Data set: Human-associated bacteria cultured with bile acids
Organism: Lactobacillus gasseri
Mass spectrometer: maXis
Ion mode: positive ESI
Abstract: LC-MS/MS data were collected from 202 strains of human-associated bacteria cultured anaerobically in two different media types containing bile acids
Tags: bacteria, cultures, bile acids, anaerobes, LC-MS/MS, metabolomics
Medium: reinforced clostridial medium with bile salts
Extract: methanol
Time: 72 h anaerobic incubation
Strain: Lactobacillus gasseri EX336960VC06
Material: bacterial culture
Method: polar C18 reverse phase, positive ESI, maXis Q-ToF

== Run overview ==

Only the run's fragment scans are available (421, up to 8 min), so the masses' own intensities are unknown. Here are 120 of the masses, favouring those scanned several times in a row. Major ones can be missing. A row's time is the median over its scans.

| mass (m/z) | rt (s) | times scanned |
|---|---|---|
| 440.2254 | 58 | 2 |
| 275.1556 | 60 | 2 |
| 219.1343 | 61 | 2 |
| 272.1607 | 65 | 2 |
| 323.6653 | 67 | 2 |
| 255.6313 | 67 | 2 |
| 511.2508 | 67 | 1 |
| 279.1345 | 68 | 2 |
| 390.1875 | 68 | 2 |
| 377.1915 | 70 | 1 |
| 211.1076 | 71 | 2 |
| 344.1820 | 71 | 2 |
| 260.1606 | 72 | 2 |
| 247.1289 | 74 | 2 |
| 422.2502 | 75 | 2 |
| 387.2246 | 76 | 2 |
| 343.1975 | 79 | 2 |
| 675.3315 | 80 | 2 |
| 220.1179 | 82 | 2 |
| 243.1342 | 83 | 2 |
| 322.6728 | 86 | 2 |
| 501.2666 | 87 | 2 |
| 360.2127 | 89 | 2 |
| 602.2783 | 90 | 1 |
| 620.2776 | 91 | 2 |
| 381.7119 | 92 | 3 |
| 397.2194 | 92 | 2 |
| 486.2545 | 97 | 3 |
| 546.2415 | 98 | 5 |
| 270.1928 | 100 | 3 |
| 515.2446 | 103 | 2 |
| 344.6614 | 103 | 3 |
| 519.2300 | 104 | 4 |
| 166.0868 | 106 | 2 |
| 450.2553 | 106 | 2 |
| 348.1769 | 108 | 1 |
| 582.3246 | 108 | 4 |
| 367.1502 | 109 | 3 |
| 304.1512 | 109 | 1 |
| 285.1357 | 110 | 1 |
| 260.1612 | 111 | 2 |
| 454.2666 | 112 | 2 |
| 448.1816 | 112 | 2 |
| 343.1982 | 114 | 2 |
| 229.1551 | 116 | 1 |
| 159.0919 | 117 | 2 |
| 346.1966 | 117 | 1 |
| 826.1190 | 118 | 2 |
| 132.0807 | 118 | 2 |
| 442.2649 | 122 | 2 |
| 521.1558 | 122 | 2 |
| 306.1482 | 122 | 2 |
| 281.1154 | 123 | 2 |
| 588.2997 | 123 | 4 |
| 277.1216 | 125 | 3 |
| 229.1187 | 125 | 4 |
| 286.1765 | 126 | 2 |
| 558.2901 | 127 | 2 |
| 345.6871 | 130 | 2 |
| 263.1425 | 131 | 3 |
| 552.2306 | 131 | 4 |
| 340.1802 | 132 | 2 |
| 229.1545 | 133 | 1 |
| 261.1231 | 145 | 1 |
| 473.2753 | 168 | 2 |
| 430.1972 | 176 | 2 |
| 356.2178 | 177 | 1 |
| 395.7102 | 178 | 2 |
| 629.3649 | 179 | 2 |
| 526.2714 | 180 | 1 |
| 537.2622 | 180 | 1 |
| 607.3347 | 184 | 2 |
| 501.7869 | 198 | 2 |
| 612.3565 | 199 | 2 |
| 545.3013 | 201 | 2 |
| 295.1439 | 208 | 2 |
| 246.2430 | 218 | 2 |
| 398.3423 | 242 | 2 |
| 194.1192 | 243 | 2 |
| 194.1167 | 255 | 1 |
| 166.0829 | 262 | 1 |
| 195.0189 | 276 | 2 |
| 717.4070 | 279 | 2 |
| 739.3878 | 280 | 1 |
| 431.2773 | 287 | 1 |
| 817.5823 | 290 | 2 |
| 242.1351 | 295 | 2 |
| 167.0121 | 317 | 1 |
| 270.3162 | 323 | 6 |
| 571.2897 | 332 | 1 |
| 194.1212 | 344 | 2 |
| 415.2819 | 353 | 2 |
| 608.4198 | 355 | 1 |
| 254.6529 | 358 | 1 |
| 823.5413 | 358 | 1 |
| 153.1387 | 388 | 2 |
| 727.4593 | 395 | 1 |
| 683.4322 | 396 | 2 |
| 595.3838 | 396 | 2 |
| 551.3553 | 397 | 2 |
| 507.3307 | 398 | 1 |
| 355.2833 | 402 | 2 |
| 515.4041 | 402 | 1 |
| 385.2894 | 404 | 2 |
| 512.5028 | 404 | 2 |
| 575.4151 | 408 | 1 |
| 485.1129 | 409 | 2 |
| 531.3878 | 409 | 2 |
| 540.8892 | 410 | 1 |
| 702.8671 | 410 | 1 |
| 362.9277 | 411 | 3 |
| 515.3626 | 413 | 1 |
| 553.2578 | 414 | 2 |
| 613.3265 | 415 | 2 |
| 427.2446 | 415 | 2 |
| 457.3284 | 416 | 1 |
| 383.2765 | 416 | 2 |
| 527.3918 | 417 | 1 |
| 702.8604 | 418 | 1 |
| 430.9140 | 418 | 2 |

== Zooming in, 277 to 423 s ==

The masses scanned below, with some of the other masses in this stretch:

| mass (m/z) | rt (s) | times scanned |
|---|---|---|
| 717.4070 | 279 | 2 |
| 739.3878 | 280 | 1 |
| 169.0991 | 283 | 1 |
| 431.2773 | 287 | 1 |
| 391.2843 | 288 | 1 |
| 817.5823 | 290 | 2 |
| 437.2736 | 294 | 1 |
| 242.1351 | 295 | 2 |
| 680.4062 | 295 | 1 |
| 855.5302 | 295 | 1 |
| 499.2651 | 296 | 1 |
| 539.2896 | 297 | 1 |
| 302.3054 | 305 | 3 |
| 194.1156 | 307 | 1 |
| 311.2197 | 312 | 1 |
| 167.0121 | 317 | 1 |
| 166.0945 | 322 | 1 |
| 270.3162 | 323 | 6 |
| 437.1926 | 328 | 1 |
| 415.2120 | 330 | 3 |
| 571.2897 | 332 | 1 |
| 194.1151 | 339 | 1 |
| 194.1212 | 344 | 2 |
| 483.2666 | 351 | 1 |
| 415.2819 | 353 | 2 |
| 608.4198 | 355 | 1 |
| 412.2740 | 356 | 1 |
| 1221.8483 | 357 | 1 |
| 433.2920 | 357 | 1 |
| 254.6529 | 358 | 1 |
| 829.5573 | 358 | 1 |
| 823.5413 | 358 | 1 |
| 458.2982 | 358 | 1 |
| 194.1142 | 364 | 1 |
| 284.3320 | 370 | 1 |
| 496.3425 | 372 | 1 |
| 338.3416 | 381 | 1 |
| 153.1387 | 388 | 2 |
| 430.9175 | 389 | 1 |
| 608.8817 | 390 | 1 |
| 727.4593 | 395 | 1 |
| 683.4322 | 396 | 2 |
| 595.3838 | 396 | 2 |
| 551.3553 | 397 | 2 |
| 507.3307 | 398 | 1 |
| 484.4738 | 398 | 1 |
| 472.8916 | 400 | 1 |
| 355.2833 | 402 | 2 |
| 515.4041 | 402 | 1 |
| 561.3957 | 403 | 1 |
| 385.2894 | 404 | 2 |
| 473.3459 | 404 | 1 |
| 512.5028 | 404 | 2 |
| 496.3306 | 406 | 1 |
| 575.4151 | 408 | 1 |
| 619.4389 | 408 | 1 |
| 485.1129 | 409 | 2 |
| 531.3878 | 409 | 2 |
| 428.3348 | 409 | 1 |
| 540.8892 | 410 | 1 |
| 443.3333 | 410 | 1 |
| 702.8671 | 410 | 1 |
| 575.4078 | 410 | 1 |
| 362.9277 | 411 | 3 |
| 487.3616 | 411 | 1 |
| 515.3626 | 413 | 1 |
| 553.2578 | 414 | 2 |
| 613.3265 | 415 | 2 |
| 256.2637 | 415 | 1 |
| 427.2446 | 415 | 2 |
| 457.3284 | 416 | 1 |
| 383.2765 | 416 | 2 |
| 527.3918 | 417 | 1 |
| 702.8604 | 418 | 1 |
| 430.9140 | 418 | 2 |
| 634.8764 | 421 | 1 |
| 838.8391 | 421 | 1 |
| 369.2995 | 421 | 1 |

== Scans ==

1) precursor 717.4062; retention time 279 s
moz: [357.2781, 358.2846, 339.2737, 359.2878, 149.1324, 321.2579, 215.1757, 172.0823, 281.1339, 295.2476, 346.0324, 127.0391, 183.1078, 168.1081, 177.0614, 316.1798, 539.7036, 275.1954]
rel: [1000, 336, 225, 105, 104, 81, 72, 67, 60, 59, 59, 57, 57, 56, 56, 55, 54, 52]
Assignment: C36H61O14+; most likely C36H60O14 as [M+H]+. No structure assigned. Confidence 0.78. Likely class: Steroids and steroid derivatives.
Peaks: 358.2846: C24H38O2+•; 357.2781: C24H37O2+; 321.2579: C24H33+; 281.1339: C22H17+; 149.1324: C11H17+; 127.0391: C6H7O3+

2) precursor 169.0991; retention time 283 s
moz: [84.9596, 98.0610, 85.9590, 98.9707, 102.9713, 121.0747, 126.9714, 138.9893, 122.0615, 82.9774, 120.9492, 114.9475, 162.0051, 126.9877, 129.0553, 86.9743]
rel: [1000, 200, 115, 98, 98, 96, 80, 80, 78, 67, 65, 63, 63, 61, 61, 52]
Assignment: Fragments with one fitting formula: 98.0610 C5H8NO+. No confident formula. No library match.

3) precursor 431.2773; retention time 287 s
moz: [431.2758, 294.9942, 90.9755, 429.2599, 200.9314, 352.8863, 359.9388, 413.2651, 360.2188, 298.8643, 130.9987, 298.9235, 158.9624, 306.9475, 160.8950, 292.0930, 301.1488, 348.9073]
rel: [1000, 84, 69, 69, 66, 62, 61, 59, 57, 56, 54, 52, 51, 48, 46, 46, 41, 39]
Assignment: The ion is C24H40NaO5+. This scan alone may not settle the call.

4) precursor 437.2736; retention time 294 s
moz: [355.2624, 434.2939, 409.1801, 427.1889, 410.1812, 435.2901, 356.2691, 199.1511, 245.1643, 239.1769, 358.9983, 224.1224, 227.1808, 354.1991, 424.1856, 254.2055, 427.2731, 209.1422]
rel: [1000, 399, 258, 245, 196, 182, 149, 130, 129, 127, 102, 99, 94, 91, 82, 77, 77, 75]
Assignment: Best ion formula, uncertain: C25H41O4S+. This scan alone may not settle the call. Some main peaks are unassigned, so the spectrum may be mixed.

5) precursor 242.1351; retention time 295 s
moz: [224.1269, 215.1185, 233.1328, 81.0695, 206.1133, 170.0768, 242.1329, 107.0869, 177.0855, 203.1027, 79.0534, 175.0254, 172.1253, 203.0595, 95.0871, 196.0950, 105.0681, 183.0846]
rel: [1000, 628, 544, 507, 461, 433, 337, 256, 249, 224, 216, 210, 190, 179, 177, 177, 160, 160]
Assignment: Neutral losses: 2 H2O to 206.1133. No confident formula. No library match.

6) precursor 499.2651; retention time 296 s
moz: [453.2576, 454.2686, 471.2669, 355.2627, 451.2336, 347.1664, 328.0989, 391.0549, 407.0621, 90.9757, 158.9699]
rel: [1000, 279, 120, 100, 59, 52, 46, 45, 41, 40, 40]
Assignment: Best ion formula, uncertain: C27H40NaO7+. This scan alone may not settle the call.

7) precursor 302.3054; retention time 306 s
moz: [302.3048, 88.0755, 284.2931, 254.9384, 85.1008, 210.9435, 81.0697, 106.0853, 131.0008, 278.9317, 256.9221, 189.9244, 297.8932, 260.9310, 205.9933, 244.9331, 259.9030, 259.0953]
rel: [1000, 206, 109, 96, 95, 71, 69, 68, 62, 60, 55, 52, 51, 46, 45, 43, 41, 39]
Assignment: The ion is C18H40NO2+.

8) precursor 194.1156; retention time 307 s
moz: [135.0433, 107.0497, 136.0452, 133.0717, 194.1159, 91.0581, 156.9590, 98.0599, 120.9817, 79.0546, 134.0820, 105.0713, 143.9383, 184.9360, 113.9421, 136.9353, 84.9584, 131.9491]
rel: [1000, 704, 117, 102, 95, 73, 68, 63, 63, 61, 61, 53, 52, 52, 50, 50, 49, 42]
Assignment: Fragments with one fitting formula: 134.0820 C5H12NO3+. No confident formula. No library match.

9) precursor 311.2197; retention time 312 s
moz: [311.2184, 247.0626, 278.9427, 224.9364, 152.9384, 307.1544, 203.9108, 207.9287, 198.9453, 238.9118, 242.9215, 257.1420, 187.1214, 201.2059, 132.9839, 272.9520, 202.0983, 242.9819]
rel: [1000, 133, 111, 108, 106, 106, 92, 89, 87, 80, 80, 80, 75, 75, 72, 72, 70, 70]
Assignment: Best ion formula, uncertain: C16H32NaO4+. Another ion of the same compound would help confirm this.

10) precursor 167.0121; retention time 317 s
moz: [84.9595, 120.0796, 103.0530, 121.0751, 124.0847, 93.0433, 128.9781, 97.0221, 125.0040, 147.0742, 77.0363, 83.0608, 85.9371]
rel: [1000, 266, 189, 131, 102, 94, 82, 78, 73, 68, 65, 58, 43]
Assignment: Likely inorganic or metal-containing ion. This scan alone may not settle the call. Confidence 0.60.

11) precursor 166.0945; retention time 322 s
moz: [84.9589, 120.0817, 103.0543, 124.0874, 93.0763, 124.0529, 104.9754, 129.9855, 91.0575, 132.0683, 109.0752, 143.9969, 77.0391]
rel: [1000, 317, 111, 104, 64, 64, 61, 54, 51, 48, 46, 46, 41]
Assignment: No confident formula. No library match.

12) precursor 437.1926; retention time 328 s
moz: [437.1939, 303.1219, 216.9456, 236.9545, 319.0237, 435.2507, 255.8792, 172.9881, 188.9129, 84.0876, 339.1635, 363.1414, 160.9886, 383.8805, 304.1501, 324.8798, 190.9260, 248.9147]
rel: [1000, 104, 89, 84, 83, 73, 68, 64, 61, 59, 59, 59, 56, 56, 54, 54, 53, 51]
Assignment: Best ion formula, uncertain: C24H30NaO6+. This scan alone may not settle the call.

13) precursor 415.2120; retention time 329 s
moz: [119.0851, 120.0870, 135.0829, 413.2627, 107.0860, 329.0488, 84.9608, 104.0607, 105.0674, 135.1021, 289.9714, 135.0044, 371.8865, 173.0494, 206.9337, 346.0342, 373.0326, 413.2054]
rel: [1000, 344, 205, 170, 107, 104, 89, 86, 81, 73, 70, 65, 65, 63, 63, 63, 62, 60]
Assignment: C24H31O6+; most likely C24H30O6 as [M+H]+. No structure assigned. Confidence 0.72.
Chance of each structure: 0.21 Dimethyldibenzylidene sorbitol, Cc1ccc(C2OC3COC(c4ccc(C)c(C)c4)OC3C(C(O)CO)O2)cc1C as [M+H]+; 0.05 Schizandrin, COc1cc2c(c(OC)c1OC)-c1c(cc(OC)c(OC)c1OC)CC(C)(O)C(C)C2 as [M+H-H2O]+; 0.05 CCc1ccc(C2OC3COC(c4ccc(CC)cc4)OC3C(C(O)CO)O2)cc1 as [M+H]+; 0.69 none of these
Peaks: 135.1021: C6H15O3+; 119.0851: C9H11+; 107.0860: C8H11+

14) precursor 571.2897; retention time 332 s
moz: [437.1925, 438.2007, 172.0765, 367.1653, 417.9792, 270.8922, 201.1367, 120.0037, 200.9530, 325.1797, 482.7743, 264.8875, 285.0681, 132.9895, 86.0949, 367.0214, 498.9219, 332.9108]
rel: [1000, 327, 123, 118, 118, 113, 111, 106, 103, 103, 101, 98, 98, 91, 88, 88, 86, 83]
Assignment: Best ion formula, uncertain: C32H43O9+. This scan alone may not settle the call.

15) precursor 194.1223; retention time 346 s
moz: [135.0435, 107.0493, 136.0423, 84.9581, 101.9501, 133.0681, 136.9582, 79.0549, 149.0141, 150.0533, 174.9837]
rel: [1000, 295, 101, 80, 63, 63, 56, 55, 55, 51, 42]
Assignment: No confident formula. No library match.

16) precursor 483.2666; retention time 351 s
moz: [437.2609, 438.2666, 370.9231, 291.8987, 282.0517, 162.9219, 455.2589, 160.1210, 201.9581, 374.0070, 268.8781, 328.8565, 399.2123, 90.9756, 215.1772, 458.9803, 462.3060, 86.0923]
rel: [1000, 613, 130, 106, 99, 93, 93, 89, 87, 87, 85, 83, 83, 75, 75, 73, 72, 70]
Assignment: Neutral losses: CH2O2 to 437.2609. Candidate ion formulas, none certain: C31H35N2O3+, score 0.18. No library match.

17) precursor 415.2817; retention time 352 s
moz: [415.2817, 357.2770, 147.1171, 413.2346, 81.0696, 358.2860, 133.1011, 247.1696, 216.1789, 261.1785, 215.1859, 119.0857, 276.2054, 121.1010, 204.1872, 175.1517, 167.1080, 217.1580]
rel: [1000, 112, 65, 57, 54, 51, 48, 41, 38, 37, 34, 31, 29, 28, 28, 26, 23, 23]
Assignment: C24H40NaO4+; most likely C24H40O4 as [M+Na]+. No structure assigned. Confidence 1.00.
Peaks: 415.2817: precursor; 247.1696: C16H23O2+; 217.1580: C15H21O+; 204.1872: C15H24+•; 147.1171: C11H15+; 133.1011: C10H13+; 121.1010: C9H13+; 119.0857: C9H11+; 81.0696: C6H9+

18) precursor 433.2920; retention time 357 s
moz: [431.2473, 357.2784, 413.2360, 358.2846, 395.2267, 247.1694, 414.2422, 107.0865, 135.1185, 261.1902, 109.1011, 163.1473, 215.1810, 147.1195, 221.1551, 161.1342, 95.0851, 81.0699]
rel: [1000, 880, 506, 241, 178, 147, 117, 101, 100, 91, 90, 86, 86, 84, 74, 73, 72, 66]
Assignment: The ion is C24H42NaO5+. Another ion of the same compound would help confirm this. Some main peaks are unassigned, so the spectrum may be mixed.

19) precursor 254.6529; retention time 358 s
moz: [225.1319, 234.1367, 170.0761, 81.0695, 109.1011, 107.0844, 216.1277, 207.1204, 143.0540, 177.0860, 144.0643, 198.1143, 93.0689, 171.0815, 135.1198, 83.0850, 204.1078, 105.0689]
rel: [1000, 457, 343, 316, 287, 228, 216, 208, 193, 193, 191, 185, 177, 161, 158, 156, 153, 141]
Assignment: No confident formula. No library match.

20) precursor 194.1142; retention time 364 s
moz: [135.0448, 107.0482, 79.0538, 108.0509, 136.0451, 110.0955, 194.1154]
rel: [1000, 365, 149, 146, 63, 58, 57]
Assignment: Fragments with one fitting formula: 110.0955 C7H12N+. No confident formula. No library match.

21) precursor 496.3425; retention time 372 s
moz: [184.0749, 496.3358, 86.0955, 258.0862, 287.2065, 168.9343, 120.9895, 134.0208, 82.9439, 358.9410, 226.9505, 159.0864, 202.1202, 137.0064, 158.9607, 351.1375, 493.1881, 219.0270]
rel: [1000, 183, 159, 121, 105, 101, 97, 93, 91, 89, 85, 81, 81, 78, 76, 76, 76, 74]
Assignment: The ion is C24H51NO7P+. This scan alone may not settle the call. Confidence 0.96.
Peaks: 496.3358: precursor; 184.0749: C12H10NO+; 86.0955: C5H12N+

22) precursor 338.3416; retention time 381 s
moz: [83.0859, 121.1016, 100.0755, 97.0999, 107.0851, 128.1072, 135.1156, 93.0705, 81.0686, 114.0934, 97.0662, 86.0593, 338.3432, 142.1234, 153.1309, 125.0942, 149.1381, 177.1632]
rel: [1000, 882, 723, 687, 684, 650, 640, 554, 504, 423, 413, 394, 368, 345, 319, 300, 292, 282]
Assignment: C22H44NO+; most likely C22H43NO as [M+H]+. No structure assigned. Confidence 0.92. Likely class: Fatty Acyls.
Peaks: 338.3432: precursor; 177.1632: C13H21+; 142.1234: C8H16NO+; 128.1072: C7H14NO+; 121.1016: C9H13+; 107.0851: C8H11+; 100.0755: C5H10NO+; 93.0705: C7H9+; 86.0593: C4H8NO+; 83.0859: C6H11+

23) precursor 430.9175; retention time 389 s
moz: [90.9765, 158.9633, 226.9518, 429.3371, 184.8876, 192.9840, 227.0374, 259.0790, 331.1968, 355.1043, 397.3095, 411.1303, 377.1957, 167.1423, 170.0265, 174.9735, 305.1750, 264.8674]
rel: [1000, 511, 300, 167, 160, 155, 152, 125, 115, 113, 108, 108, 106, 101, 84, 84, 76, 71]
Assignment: Likely salt cluster ion. Confidence 0.80.

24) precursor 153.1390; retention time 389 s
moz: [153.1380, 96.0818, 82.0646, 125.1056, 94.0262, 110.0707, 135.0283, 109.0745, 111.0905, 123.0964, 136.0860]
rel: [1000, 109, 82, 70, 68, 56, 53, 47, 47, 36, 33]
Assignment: The ion is C9H17N2+.

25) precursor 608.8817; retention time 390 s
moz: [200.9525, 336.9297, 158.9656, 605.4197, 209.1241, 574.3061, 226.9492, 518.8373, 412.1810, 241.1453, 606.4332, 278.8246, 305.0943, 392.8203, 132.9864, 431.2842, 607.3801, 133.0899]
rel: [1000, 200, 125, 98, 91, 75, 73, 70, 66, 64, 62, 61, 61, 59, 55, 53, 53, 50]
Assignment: Likely inorganic or metal-containing ion. Confidence 0.80.

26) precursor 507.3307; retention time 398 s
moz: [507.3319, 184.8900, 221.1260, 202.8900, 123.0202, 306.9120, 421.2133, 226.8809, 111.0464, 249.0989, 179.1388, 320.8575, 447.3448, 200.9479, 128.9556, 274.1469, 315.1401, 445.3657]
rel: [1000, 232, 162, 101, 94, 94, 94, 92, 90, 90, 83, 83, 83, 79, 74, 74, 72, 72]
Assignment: Best ion formula, uncertain: C29H47O7+. This scan alone may not settle the call.

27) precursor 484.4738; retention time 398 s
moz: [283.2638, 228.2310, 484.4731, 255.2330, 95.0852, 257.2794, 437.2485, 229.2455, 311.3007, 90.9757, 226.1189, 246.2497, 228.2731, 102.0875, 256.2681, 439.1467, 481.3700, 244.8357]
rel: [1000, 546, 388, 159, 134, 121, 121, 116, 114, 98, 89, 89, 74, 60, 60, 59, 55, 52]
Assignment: Best ion formula, uncertain: C30H62NO3+. Confidence 0.64.
Peaks: 484.4731: precursor; 283.2638: C18H35O2+; 255.2330: C16H31O2+; 228.2310: C14H30NO+; 95.0852: C7H11+

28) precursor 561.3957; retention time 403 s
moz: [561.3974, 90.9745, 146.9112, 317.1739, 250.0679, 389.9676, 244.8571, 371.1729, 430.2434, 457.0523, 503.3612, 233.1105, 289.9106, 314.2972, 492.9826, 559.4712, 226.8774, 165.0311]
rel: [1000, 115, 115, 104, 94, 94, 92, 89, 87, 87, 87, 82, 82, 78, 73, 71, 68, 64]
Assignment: Best ion formula, uncertain: C28H58NaO9+. This scan alone may not settle the call.

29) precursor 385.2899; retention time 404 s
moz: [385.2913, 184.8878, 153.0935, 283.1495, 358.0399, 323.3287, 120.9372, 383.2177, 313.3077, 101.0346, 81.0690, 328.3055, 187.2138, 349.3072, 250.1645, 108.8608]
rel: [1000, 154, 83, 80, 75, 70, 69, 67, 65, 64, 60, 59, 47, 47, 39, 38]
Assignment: Fragments with one fitting formula: 101.0346 C3H5N2O2+, 81.0690 C6H9+. No confident formula. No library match.

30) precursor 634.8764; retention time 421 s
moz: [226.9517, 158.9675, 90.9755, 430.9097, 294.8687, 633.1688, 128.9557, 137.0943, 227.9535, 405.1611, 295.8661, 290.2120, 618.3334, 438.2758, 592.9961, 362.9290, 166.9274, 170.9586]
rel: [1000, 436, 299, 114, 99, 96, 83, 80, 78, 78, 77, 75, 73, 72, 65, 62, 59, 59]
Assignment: Likely salt cluster ion. This scan alone may not settle the call. Confidence 0.78.

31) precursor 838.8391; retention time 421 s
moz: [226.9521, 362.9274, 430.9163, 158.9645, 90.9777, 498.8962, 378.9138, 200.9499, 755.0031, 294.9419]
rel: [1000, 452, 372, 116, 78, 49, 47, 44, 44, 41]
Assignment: Likely salt cluster ion. Confidence 0.76.

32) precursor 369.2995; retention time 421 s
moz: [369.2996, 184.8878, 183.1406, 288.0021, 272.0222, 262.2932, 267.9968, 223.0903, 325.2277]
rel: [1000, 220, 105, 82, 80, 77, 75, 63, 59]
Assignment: Best ion formula, uncertain: C22H41O4+.

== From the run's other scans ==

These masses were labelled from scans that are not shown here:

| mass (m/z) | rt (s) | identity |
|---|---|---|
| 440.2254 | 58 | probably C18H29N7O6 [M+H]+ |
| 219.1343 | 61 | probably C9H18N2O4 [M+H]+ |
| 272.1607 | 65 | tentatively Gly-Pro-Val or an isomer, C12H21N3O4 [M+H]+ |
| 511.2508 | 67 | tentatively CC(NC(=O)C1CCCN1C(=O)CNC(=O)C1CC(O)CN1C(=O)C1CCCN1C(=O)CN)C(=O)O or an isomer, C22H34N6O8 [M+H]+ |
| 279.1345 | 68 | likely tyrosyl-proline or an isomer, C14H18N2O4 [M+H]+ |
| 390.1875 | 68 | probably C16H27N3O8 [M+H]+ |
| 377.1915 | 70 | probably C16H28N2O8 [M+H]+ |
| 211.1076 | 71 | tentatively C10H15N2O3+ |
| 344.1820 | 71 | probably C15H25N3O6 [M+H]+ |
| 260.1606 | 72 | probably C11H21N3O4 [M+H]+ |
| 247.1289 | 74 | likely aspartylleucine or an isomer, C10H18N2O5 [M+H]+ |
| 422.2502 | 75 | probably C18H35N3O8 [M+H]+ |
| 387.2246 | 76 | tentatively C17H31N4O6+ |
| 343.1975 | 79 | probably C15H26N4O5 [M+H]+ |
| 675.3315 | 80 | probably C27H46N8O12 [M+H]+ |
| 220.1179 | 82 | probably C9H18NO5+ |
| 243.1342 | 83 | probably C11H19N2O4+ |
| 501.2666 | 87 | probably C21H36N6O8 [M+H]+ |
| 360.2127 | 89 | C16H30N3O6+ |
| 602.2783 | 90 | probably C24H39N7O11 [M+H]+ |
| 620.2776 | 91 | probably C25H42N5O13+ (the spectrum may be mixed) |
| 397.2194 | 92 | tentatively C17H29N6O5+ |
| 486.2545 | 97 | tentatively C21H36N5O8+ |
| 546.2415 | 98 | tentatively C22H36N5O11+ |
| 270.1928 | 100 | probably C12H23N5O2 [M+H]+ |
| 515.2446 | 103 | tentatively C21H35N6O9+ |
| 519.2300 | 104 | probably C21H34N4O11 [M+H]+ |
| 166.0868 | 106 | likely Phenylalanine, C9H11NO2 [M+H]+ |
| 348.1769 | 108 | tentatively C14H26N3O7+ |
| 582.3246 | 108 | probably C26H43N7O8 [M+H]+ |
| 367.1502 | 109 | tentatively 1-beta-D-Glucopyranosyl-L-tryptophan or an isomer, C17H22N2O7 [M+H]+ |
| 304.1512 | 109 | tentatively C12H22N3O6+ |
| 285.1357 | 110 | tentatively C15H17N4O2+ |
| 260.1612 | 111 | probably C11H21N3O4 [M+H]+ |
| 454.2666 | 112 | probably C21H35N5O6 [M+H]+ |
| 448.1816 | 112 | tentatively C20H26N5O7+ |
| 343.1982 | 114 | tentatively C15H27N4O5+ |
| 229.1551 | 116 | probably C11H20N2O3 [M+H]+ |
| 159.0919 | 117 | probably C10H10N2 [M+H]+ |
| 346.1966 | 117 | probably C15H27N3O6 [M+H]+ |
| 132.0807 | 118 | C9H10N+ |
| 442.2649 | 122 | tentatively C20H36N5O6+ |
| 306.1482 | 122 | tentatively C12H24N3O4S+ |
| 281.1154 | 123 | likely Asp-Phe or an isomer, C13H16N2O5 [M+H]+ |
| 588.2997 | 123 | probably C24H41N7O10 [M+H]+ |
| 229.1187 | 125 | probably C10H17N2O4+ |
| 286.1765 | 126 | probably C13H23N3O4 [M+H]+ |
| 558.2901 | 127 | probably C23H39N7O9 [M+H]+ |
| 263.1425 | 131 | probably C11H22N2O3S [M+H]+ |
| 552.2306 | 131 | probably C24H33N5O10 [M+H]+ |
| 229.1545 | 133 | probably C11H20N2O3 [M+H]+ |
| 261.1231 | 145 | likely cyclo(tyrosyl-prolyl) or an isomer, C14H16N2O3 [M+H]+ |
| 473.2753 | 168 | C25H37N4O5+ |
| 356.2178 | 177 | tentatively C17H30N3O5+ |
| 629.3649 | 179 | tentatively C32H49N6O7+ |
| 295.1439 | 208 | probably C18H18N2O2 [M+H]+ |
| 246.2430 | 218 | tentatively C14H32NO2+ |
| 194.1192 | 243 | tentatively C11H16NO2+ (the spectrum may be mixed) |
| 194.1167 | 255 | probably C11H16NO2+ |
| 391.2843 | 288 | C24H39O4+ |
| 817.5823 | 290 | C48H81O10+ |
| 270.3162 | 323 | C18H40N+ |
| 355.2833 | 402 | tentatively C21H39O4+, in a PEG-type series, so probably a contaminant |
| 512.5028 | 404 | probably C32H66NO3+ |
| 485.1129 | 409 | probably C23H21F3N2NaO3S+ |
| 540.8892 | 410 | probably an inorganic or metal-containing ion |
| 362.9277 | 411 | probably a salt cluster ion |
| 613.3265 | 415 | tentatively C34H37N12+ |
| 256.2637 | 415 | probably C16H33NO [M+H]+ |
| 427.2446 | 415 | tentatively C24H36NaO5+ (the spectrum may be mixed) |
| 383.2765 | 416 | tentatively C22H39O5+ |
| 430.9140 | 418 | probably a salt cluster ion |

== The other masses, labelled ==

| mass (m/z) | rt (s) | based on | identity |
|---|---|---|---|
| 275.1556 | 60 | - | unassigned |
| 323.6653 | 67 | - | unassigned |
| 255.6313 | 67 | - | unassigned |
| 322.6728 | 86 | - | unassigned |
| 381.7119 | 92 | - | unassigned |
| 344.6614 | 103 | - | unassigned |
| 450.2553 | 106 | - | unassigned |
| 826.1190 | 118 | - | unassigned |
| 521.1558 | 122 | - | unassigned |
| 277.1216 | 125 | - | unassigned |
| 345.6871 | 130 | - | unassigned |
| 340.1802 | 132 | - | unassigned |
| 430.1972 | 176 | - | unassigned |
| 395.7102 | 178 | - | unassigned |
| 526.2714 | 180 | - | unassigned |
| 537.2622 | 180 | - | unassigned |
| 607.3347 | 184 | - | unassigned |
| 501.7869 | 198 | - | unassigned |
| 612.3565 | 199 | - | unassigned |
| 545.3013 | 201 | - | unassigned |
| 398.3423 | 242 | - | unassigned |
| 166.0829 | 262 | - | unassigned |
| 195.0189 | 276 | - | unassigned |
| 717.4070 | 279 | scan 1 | probably C36H60O14 [M+H]+ |
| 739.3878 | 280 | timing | probably [M+Na]+ of the molecule that gives 717.4070 (C36H60O14) |
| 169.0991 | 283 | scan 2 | unassigned |
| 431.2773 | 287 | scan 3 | probably C24H40NaO5+ |
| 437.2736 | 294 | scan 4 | tentatively C25H41O4S+ (the spectrum may be mixed) |
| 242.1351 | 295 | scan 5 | unassigned |
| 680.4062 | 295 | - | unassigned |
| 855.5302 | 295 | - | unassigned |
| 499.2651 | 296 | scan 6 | tentatively C27H40NaO7+ |
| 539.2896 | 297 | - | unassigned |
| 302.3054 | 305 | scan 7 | probably C18H40NO2+ |
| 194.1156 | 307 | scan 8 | unassigned |
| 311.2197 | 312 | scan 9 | tentatively C16H32NaO4+ |
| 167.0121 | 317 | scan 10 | probably an inorganic or metal-containing ion |
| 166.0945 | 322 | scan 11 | unassigned |
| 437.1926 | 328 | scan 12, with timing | probably [M+Na]+ of the molecule that gives 415.2120 (C24H30O6) |
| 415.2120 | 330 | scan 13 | probably C24H30O6 [M+H]+ |
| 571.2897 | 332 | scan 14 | tentatively C32H43O9+ |
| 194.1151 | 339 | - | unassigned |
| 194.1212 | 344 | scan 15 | unassigned |
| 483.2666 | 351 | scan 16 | unassigned |
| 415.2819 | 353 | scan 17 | probably C24H40O4 [M+Na]+ |
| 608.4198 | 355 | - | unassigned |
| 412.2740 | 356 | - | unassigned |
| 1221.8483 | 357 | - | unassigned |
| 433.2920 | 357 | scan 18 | probably C24H42NaO5+ (the spectrum may be mixed) |
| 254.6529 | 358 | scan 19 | unassigned |
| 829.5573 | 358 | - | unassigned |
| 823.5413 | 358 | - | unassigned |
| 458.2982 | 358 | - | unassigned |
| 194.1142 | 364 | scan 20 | unassigned |
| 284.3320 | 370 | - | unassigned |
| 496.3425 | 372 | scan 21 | probably C24H51NO7P+ |
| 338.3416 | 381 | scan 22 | probably C22H43NO [M+H]+ |
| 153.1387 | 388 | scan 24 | probably C9H17N2+ |
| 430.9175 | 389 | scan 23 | probably a salt cluster ion |
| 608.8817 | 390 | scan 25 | probably an inorganic or metal-containing ion |
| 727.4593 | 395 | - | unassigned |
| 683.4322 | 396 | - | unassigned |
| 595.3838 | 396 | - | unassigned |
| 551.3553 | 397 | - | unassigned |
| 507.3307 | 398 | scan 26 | tentatively C29H47O7+ |
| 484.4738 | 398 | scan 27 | tentatively C30H62NO3+ |
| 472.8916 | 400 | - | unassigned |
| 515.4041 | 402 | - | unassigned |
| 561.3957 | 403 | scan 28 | tentatively C28H58NaO9+ |
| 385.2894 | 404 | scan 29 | unassigned |
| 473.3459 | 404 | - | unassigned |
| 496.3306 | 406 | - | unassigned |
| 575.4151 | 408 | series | probably an ethoxylated polymer, one of a series with steps of C2H4O |
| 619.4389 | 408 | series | probably an ethoxylated polymer, one of a series with steps of C2H4O |
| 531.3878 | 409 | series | probably an ethoxylated polymer, one of a series with steps of C2H4O |
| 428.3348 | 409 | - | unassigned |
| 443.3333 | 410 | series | probably an ethoxylated polymer, one of a series with steps of C2H4O |
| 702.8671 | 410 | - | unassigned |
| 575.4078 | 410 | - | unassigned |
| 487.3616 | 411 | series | probably an ethoxylated polymer, one of a series with steps of C2H4O |
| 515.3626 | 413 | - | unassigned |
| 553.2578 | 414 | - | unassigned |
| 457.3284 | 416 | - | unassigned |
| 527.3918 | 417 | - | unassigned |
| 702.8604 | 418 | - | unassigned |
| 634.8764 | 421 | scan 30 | probably a salt cluster ion |
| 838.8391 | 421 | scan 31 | probably a salt cluster ion |
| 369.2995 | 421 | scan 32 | tentatively C22H41O4+ |

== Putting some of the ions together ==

- At 279 s, 2 masses probably come from one molecule, C36H60O14: 717.4070 [M+H]+ and 739.3878 [M+Na]+.
- At 330 s, 2 masses probably come from one molecule, C24H30O6: 415.2120 [M+H]+ and 437.1926 [M+Na]+.